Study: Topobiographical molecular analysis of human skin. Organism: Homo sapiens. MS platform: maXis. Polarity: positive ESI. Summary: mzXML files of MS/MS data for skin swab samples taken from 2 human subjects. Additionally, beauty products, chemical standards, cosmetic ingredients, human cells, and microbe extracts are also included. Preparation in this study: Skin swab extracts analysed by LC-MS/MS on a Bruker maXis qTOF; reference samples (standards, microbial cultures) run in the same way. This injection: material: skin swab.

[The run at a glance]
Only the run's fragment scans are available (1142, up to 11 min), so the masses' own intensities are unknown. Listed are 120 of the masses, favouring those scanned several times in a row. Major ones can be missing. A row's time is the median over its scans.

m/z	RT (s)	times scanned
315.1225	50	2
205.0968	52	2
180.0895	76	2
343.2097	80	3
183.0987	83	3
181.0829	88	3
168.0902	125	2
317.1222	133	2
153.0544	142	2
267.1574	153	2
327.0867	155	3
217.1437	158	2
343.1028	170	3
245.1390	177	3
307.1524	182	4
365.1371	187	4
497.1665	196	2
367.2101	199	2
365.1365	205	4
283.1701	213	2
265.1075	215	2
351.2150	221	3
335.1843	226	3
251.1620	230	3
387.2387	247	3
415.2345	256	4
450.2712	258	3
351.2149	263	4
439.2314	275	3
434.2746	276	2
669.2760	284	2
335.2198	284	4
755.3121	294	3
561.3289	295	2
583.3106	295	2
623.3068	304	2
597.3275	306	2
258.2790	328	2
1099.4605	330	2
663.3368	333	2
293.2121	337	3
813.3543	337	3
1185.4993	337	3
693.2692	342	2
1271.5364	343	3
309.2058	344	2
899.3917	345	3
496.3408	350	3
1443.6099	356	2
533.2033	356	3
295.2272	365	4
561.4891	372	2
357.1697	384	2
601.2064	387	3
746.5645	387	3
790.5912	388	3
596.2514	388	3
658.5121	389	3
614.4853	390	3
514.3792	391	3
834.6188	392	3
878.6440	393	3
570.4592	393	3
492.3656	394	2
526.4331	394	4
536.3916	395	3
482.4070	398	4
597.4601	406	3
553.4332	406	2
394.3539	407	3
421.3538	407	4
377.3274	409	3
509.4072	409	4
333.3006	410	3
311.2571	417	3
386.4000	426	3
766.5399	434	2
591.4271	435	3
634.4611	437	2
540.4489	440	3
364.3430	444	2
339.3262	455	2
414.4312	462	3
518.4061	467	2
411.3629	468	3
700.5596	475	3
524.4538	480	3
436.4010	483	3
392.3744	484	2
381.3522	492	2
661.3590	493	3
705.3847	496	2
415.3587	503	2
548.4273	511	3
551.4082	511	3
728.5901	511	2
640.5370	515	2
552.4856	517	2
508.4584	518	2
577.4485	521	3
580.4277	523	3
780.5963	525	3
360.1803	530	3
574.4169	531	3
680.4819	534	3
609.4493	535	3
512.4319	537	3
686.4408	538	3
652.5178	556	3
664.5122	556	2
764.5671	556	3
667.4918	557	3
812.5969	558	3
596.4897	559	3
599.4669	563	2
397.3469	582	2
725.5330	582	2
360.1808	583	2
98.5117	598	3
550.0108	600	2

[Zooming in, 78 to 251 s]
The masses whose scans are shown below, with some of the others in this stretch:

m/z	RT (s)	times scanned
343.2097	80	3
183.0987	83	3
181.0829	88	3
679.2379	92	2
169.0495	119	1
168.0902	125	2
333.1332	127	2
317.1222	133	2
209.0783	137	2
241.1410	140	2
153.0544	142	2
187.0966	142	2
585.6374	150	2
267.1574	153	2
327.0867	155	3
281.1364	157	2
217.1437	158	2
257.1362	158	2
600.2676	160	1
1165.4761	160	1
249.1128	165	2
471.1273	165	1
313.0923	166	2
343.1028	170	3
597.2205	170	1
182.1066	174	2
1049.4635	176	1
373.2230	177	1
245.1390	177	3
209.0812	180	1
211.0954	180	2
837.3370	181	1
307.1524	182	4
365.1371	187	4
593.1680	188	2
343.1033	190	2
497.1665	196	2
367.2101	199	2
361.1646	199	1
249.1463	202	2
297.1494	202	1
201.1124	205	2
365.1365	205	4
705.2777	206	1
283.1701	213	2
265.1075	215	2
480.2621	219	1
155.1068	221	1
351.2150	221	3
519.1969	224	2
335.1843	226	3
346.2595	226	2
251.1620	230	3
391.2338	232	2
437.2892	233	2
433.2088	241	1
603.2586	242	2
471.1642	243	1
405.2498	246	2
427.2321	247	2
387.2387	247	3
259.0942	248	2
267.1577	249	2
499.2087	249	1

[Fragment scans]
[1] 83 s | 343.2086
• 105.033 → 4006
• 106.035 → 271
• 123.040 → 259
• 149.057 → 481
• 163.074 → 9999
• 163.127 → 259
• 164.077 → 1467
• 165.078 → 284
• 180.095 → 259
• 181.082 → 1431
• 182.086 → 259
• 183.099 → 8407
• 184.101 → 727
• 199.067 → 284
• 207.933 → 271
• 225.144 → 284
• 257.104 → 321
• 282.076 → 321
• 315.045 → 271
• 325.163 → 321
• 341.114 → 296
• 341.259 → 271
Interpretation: Fragments: 181.082 C8H14NaO3+, 105.033 C7H5O+. Composition C16H32NaO6+; not identified further.

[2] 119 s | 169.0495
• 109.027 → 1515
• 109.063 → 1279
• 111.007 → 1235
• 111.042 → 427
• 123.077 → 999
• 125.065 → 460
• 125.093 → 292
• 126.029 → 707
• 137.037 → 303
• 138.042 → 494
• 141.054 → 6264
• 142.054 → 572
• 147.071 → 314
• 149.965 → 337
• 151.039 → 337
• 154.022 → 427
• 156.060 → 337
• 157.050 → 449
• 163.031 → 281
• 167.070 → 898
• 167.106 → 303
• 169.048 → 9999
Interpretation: Composition C8H9O4+; not identified further.
Ranked candidates for C8H8O4 [M+H]+: 2,6-Dimethoxyquinone, COC1=CC(=O)C=C(OC)C1=O, p=0.07; (4-methoxy-6-oxocyclohexa-1,3-dien-1-yl) formate, COC1=CC=C(OC=O)C(=O)C1, p=0.05; (2-hydroxy-4-methoxyphenyl) formate, COc1ccc(OC=O)c(O)c1, p=0.05; something else, p=0.83

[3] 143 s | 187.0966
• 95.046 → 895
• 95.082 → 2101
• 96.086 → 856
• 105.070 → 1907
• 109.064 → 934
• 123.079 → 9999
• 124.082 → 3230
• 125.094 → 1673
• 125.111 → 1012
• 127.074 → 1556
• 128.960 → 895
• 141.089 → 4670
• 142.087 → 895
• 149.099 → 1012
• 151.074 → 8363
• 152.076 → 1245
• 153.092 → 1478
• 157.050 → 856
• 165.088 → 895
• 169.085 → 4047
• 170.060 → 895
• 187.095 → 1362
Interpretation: Likely formula C9H14O4 ([M+H]+, ion C9H15O4+).

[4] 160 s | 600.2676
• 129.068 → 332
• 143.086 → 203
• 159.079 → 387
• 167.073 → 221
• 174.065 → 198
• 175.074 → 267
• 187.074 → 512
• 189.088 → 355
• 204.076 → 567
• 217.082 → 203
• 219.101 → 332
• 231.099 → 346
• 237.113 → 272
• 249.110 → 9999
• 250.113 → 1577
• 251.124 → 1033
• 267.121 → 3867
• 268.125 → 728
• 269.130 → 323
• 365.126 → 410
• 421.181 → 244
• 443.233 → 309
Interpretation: [M+NH4]+ of C28H38O13; a weak lead is Lyoniresinol 9'-glucoside, COc1cc(C2c3c(cc(OC)c(O)c3OC)CC(CO)C2COC2OC(CO)C(O)C(O)C2O)cc(OC)c1O or something close to it. Likely class: Lignan glycosides.

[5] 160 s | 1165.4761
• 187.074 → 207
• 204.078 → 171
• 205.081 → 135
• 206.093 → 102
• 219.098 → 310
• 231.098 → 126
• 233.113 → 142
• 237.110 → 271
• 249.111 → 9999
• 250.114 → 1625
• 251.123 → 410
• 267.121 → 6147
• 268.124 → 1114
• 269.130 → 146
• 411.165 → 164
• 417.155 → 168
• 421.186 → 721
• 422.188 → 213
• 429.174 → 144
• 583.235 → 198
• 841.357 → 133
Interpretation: Appears at about the same time as scan 4, and the two masses fit one molecule, C28H38O13, as [M+NH4]+ there and [2M+H]+ here. That would make the ion C56H77O26+.

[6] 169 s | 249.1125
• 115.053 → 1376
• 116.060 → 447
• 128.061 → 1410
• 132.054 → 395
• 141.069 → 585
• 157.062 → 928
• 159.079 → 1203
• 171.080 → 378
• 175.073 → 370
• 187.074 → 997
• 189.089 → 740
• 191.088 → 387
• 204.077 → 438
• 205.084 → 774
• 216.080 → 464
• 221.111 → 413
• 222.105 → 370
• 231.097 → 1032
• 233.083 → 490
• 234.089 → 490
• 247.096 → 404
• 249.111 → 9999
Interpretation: Peaks explained: 205.084 C12H13O3+, 187.074 C12H11O2+, 159.079 C11H11O+, 115.053 C9H7+. Composition C14H17O4+; not identified further.
Ranked candidates for C14H16O4 [M+H]+: COc1ccc(C(C)=O)c2c1C(O)C(OC)C=C2, p=0.09; COc1ccc(C(C)=O)c2c1C=CC(OC)C2O, p=0.06; COC(=O)C1(C)CCc2cc(OC)ccc2C1=O, p=0.03; something else, p=0.82

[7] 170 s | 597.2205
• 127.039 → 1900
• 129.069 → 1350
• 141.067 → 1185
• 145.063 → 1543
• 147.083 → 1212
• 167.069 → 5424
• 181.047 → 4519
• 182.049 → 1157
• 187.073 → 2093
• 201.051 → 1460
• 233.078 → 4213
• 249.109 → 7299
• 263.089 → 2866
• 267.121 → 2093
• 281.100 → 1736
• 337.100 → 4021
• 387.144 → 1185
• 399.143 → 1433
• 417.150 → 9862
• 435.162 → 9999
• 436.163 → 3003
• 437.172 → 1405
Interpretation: Likely formula C28H36O14 ([M+H]+, ion C28H37O14+).
Ranked candidates for C28H36O14 [M+H]+: COc1cc(C2OCC3C(c4cc(OC)c(OC5OC(CO)C(O)C(O)C5O)c(OC)c4O)OCC23)cc(OC)c1O (in silico), p=0.06; COc1cc(C2OCC(C(=O)c3c(OC)cc(OC4OC(CO)C(O)C(O)C4O)cc3OC)C2CO)cc(OC)c1O, p=0.04; something else, p=0.90

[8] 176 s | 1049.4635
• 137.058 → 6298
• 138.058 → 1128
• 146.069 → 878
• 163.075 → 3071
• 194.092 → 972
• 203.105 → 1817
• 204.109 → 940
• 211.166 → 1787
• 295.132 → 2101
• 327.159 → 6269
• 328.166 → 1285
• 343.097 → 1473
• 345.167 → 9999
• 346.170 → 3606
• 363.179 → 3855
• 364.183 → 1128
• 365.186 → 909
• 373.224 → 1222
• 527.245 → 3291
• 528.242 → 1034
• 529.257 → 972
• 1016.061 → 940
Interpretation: Fragment formulas: 363.179 C20H27O6+, 345.167 C20H25O5+, 327.159 C20H23O4+, 137.058 C8H9O2+. Composition C52H73O22+; not identified further. Likely class: Lignan glycosides.

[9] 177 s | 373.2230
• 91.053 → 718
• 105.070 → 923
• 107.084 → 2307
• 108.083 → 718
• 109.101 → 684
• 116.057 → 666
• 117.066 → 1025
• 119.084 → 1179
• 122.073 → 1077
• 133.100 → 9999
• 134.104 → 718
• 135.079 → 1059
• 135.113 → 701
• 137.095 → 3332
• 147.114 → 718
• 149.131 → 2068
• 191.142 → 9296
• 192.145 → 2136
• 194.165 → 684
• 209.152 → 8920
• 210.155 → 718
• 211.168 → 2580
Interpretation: Likely formula C19H32O7 ([M+H]+, ion C19H33O7+).

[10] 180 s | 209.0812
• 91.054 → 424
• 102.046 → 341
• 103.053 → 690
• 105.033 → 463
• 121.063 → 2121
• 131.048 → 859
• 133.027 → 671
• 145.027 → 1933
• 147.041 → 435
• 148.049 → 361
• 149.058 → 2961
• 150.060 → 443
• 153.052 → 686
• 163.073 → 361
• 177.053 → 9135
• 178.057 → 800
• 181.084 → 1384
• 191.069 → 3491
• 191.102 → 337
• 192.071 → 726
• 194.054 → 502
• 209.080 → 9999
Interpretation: Assigned ions: 191.069 C11H11O3+, 177.053 C10H9O3+, 149.058 C9H9O2+. Likely formula C11H12O4 ([M+H]+, ion C11H13O4+).
Ranked candidates for C11H12O4 [M+H]+: Sinapaldehyde, COc1cc(C=CC=O)cc(OC)c1O, p=0.34; Methyl ferulate, COC(=O)C=Cc1ccc(O)c(OC)c1, p=0.04; something else, p=0.62

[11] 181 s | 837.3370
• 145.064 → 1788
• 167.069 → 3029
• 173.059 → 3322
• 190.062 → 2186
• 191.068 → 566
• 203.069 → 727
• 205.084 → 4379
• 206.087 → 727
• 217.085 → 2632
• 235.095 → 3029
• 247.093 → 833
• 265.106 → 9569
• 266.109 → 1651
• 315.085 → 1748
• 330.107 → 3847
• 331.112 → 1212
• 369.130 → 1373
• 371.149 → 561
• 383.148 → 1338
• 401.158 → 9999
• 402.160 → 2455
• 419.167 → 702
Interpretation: Composition C44H53O16+; not identified further.

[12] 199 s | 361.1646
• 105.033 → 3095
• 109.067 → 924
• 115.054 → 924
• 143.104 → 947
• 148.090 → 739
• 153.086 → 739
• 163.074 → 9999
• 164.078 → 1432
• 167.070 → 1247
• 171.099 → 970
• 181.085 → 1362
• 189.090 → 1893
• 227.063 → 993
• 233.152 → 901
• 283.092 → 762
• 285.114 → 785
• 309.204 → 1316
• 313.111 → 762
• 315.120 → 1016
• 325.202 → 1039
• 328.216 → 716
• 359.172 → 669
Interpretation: Composition C20H25O6+; not identified further.

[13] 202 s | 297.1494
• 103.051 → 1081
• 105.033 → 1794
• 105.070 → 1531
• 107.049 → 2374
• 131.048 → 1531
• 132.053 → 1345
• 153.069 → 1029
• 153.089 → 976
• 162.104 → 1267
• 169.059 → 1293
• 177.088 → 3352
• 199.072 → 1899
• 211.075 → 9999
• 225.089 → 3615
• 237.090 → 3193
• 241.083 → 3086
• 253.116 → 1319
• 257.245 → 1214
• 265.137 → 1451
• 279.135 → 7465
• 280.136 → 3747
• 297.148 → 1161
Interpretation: Fragments: 279.135 C19H19O2+, 241.083 C15H13O3+, 237.090 C16H13O2+, 225.089 C15H13O2+, 211.075 C14H11O2+, 177.088 C11H13O2+. Likely formula C19H20O3 ([M+H]+, ion C19H21O3+).
Ranked candidates for C19H20O3 [M+H]+: Acerogenin L, O=C1CCCCc2ccc(cc2)Oc2cc(ccc2O)CC1, p=0.11; Oc1ccc2cc1Oc1ccc(cc1)CCC(O)CCC=C2 (in silico), p=0.05; something else, p=0.84

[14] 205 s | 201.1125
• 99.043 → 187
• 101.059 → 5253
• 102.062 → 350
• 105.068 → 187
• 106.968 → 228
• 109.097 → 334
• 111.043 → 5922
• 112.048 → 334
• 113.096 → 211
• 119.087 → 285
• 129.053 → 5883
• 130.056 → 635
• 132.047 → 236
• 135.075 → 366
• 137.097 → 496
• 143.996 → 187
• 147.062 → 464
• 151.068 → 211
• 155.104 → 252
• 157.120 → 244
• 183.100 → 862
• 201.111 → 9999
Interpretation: Composition C10H17O4+; not identified further.

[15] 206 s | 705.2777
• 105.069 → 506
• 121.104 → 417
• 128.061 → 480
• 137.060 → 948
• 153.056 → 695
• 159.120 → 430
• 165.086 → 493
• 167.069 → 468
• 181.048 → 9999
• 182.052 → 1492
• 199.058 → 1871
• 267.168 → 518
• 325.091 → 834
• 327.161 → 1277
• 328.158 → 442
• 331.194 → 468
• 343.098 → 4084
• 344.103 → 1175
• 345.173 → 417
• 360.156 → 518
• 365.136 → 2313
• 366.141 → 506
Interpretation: Likely formula C35H44O15 ([M+H]+, ion C35H45O15+). Likely class: Lignan glycosides.
Ranked candidates for C35H44O15 [M+H]+: COc1cc(CC(CO)C(CO)Cc2ccc(OC3OC(COC(=O)c4cc(OC)c(O)c(OC)c4)C(O)C(O)C3O)c(OC)c2)ccc1O (in silico), p=0.16; something else, p=0.84

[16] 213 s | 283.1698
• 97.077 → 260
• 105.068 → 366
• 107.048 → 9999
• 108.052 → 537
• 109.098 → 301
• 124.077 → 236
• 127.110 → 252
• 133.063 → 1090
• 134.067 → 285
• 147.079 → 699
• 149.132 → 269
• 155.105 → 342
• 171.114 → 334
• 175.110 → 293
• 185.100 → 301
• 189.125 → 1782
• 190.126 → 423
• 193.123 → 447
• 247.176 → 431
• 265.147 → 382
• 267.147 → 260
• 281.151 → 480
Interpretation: Composition C19H23O2+; not identified further.
Ranked candidates for C19H24O3 [M+H-H2O]+: Centrolobol, Oc1ccc(CCCCC(O)CCc2ccc(O)cc2)cc1, p=0.10; something else, p=0.90

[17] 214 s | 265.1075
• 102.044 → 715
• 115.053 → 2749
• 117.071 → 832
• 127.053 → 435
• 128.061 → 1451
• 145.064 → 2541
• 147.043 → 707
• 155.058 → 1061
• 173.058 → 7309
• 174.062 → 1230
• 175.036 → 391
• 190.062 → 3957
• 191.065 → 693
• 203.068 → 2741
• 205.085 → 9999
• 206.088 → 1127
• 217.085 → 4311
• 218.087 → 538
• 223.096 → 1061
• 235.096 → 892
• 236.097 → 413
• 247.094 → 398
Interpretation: Composition C14H17O5+; not identified further.

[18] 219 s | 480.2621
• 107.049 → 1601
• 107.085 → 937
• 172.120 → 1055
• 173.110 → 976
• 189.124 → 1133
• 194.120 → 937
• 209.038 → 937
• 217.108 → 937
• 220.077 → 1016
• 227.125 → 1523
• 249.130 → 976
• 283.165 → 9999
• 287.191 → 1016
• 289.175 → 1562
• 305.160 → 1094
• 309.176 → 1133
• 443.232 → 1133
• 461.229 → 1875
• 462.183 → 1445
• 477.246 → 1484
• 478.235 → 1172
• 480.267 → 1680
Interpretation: Likely formula C25H34O8 ([M+NH4]+, ion C25H38NO8+). A better scan would help confirm this.
Ranked candidates for C25H34O8 [M+NH4]+: OCC1OC(OC(CCCCc2ccc(O)cc2)CCc2ccc(O)cc2)C(O)C(O)C1O, p=0.11; OCC1OC(Oc2ccc(CCCCC(O)CCc3ccc(O)cc3)cc2)C(O)C(O)C1O, p=0.05; something else, p=0.84

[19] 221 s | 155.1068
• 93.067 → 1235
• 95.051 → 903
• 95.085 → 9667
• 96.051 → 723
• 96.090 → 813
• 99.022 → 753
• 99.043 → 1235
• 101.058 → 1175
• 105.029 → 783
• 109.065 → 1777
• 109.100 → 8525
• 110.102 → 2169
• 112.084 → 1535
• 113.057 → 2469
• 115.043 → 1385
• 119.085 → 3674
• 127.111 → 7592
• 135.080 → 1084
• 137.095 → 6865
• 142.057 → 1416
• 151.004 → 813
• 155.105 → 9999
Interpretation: Assigned product ions: 109.100 C8H13+, 95.085 C7H11+. Likely formula C9H14O2 ([M+H]+, ion C9H15O2+). Likely class: Lactones.
Ranked candidates for C9H14O2 [M+H]+: Octahydrocoumarin, trans-(-)-, O=C1CCC2CCCCC2O1, p=0.33; 5-pent-1-enyloxolan-2-one, CCCC=CC1CCC(=O)O1, p=0.18; 5-(3-methylbut-1-enyl)oxolan-2-one, CC(C)C=CC1CCC(=O)O1, p=0.05; 5-(2,2-dimethylcyclopropyl)oxolan-2-one, CC1(C)CC1C1CCC(=O)O1, p=0.03; something else, p=0.41

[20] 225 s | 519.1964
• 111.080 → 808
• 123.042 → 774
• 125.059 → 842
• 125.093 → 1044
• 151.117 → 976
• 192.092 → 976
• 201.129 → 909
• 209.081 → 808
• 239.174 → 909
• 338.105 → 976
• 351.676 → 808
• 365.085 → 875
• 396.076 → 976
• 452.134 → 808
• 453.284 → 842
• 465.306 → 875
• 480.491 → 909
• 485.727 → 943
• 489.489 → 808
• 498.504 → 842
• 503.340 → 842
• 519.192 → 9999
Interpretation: Ion formula probably C23H32N2NaO10+. Another ion of the same compound would help confirm this.

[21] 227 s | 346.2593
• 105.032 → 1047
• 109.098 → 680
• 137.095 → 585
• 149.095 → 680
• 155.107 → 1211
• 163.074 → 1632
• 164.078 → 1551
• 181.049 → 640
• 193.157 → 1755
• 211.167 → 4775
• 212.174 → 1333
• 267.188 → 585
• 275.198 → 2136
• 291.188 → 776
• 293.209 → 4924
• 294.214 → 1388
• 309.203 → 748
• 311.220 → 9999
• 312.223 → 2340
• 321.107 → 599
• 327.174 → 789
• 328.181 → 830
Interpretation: Likely formula C18H32O5 ([M+NH4]+, ion C18H36NO5+).

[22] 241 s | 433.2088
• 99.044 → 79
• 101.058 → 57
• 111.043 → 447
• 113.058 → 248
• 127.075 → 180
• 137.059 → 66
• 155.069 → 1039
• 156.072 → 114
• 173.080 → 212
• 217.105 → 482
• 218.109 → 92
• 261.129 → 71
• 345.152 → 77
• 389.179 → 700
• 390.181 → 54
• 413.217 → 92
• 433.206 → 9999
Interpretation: [M+H]+ of C20H32O10; best candidate, uncertain: 1,4,7,14,17,20-hexaoxacyclohexacosane-8,13,21,26-tetrone, O=C1CCCCC(=O)OCCOCCOC(=O)CCCCC(=O)OCCOCCO1. Likely class: Carboxylic acids and derivatives.
Ranked candidates for C20H32O10 [M+H]+: 1,4,7,14,17,20-hexaoxacyclohexacosane-8,13,21,26-tetrone, O=C1CCCCC(=O)OCCOCCOC(=O)CCCCC(=O)OCCOCCO1, p=0.64; something else, p=0.36

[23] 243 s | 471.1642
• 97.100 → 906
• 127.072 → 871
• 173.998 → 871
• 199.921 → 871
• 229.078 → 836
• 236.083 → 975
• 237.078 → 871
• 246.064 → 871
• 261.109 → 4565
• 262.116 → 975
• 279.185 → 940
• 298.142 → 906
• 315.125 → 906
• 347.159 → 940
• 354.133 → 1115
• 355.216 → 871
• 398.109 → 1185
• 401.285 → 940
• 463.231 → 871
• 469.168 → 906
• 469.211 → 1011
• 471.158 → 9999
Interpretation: Comes out with scan 22, and together they fit one molecule, C20H32O10, as [M+H]+ there and [M+K]+ here. That would make the ion C20H32KO10+.

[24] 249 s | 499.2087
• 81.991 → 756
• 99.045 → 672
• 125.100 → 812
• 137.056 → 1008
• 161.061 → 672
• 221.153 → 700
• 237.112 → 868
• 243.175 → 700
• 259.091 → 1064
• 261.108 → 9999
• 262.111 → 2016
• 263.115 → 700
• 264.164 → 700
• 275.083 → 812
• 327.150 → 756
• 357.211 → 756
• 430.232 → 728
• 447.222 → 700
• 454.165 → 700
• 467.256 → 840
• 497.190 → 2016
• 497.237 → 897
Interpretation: Ion formula probably C22H36NaO11+. Another ion of the same compound would help confirm this.

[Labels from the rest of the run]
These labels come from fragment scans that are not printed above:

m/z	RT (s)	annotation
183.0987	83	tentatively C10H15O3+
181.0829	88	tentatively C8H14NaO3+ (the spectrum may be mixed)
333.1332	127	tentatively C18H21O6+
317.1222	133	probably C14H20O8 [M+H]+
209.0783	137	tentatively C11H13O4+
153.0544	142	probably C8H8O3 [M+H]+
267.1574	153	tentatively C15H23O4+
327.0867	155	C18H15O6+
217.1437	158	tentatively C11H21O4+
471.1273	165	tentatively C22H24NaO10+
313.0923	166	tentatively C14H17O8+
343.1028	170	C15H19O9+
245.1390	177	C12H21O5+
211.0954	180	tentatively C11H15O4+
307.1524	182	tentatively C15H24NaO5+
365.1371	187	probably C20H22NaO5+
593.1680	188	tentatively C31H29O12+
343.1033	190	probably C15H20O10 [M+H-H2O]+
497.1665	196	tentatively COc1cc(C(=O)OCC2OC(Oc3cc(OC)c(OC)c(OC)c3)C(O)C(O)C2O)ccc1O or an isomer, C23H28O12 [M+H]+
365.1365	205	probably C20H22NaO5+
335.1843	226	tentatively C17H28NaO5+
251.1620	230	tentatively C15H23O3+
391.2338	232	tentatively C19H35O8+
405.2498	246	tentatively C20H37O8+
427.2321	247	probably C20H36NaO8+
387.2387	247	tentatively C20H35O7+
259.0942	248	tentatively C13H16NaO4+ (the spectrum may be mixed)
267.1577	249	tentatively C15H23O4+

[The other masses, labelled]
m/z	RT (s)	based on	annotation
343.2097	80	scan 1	C16H32NaO6+
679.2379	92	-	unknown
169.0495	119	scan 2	C8H9O4+
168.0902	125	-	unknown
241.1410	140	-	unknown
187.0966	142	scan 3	probably C9H14O4 [M+H]+
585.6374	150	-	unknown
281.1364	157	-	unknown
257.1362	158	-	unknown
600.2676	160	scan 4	tentatively Lyoniresinol 9'-glucoside or an isomer, C28H38O13 [M+NH4]+
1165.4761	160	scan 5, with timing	probably [2M+H]+ of the molecule that gives 600.2676 (tentatively Lyoniresinol 9'-glucoside or an isomer)
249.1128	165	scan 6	C14H17O4+
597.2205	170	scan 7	probably C28H36O14 [M+H]+
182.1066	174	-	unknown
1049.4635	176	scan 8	C52H73O22+
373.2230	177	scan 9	probably C19H32O7 [M+H]+
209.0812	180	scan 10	probably C11H12O4 [M+H]+
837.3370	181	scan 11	C44H53O16+
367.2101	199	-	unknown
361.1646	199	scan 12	C20H25O6+
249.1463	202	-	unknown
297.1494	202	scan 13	probably C19H20O3 [M+H]+
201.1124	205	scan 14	C10H17O4+
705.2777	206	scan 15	probably C35H44O15 [M+H]+
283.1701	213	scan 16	C19H23O2+
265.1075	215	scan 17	C14H17O5+
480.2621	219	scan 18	probably C25H34O8 [M+NH4]+
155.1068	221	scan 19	probably C9H14O2 [M+H]+
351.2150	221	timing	probably [M+Na]+ of the molecule that gives 346.2595 (C18H32O5)
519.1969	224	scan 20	tentatively C23H32N2NaO10+
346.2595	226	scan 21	probably C18H32O5 [M+NH4]+
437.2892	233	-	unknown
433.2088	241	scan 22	tentatively 1,4,7,14,17,20-hexaoxacyclohexacosane-8,13,21,26-tetrone, C20H32O10 [M+H]+, usually a lab contaminant
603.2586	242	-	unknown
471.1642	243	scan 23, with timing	probably [M+K]+ of the molecule that gives 433.2088 (C20H32O10), usually a lab contaminant
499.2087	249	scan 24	tentatively C22H36NaO11+

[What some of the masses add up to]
- At 160 s, 2 masses probably come from one molecule, tentatively Lyoniresinol 9'-glucoside or an isomer (C28H38O13): 600.2676 [M+NH4]+ and 1165.4761 [2M+H]+.
- At 226 s, 2 masses probably come from one molecule, C18H32O5: 346.2595 [M+NH4]+ and 351.2150 [M+Na]+.
- At 241 s, 2 masses probably come from one molecule, tentatively 1,4,7,14,17,20-hexaoxacyclohexacosane-8,13,21,26-tetrone (C20H32O10), usually a lab contaminant: 433.2088 [M+H]+ and 471.1642 [M+K]+.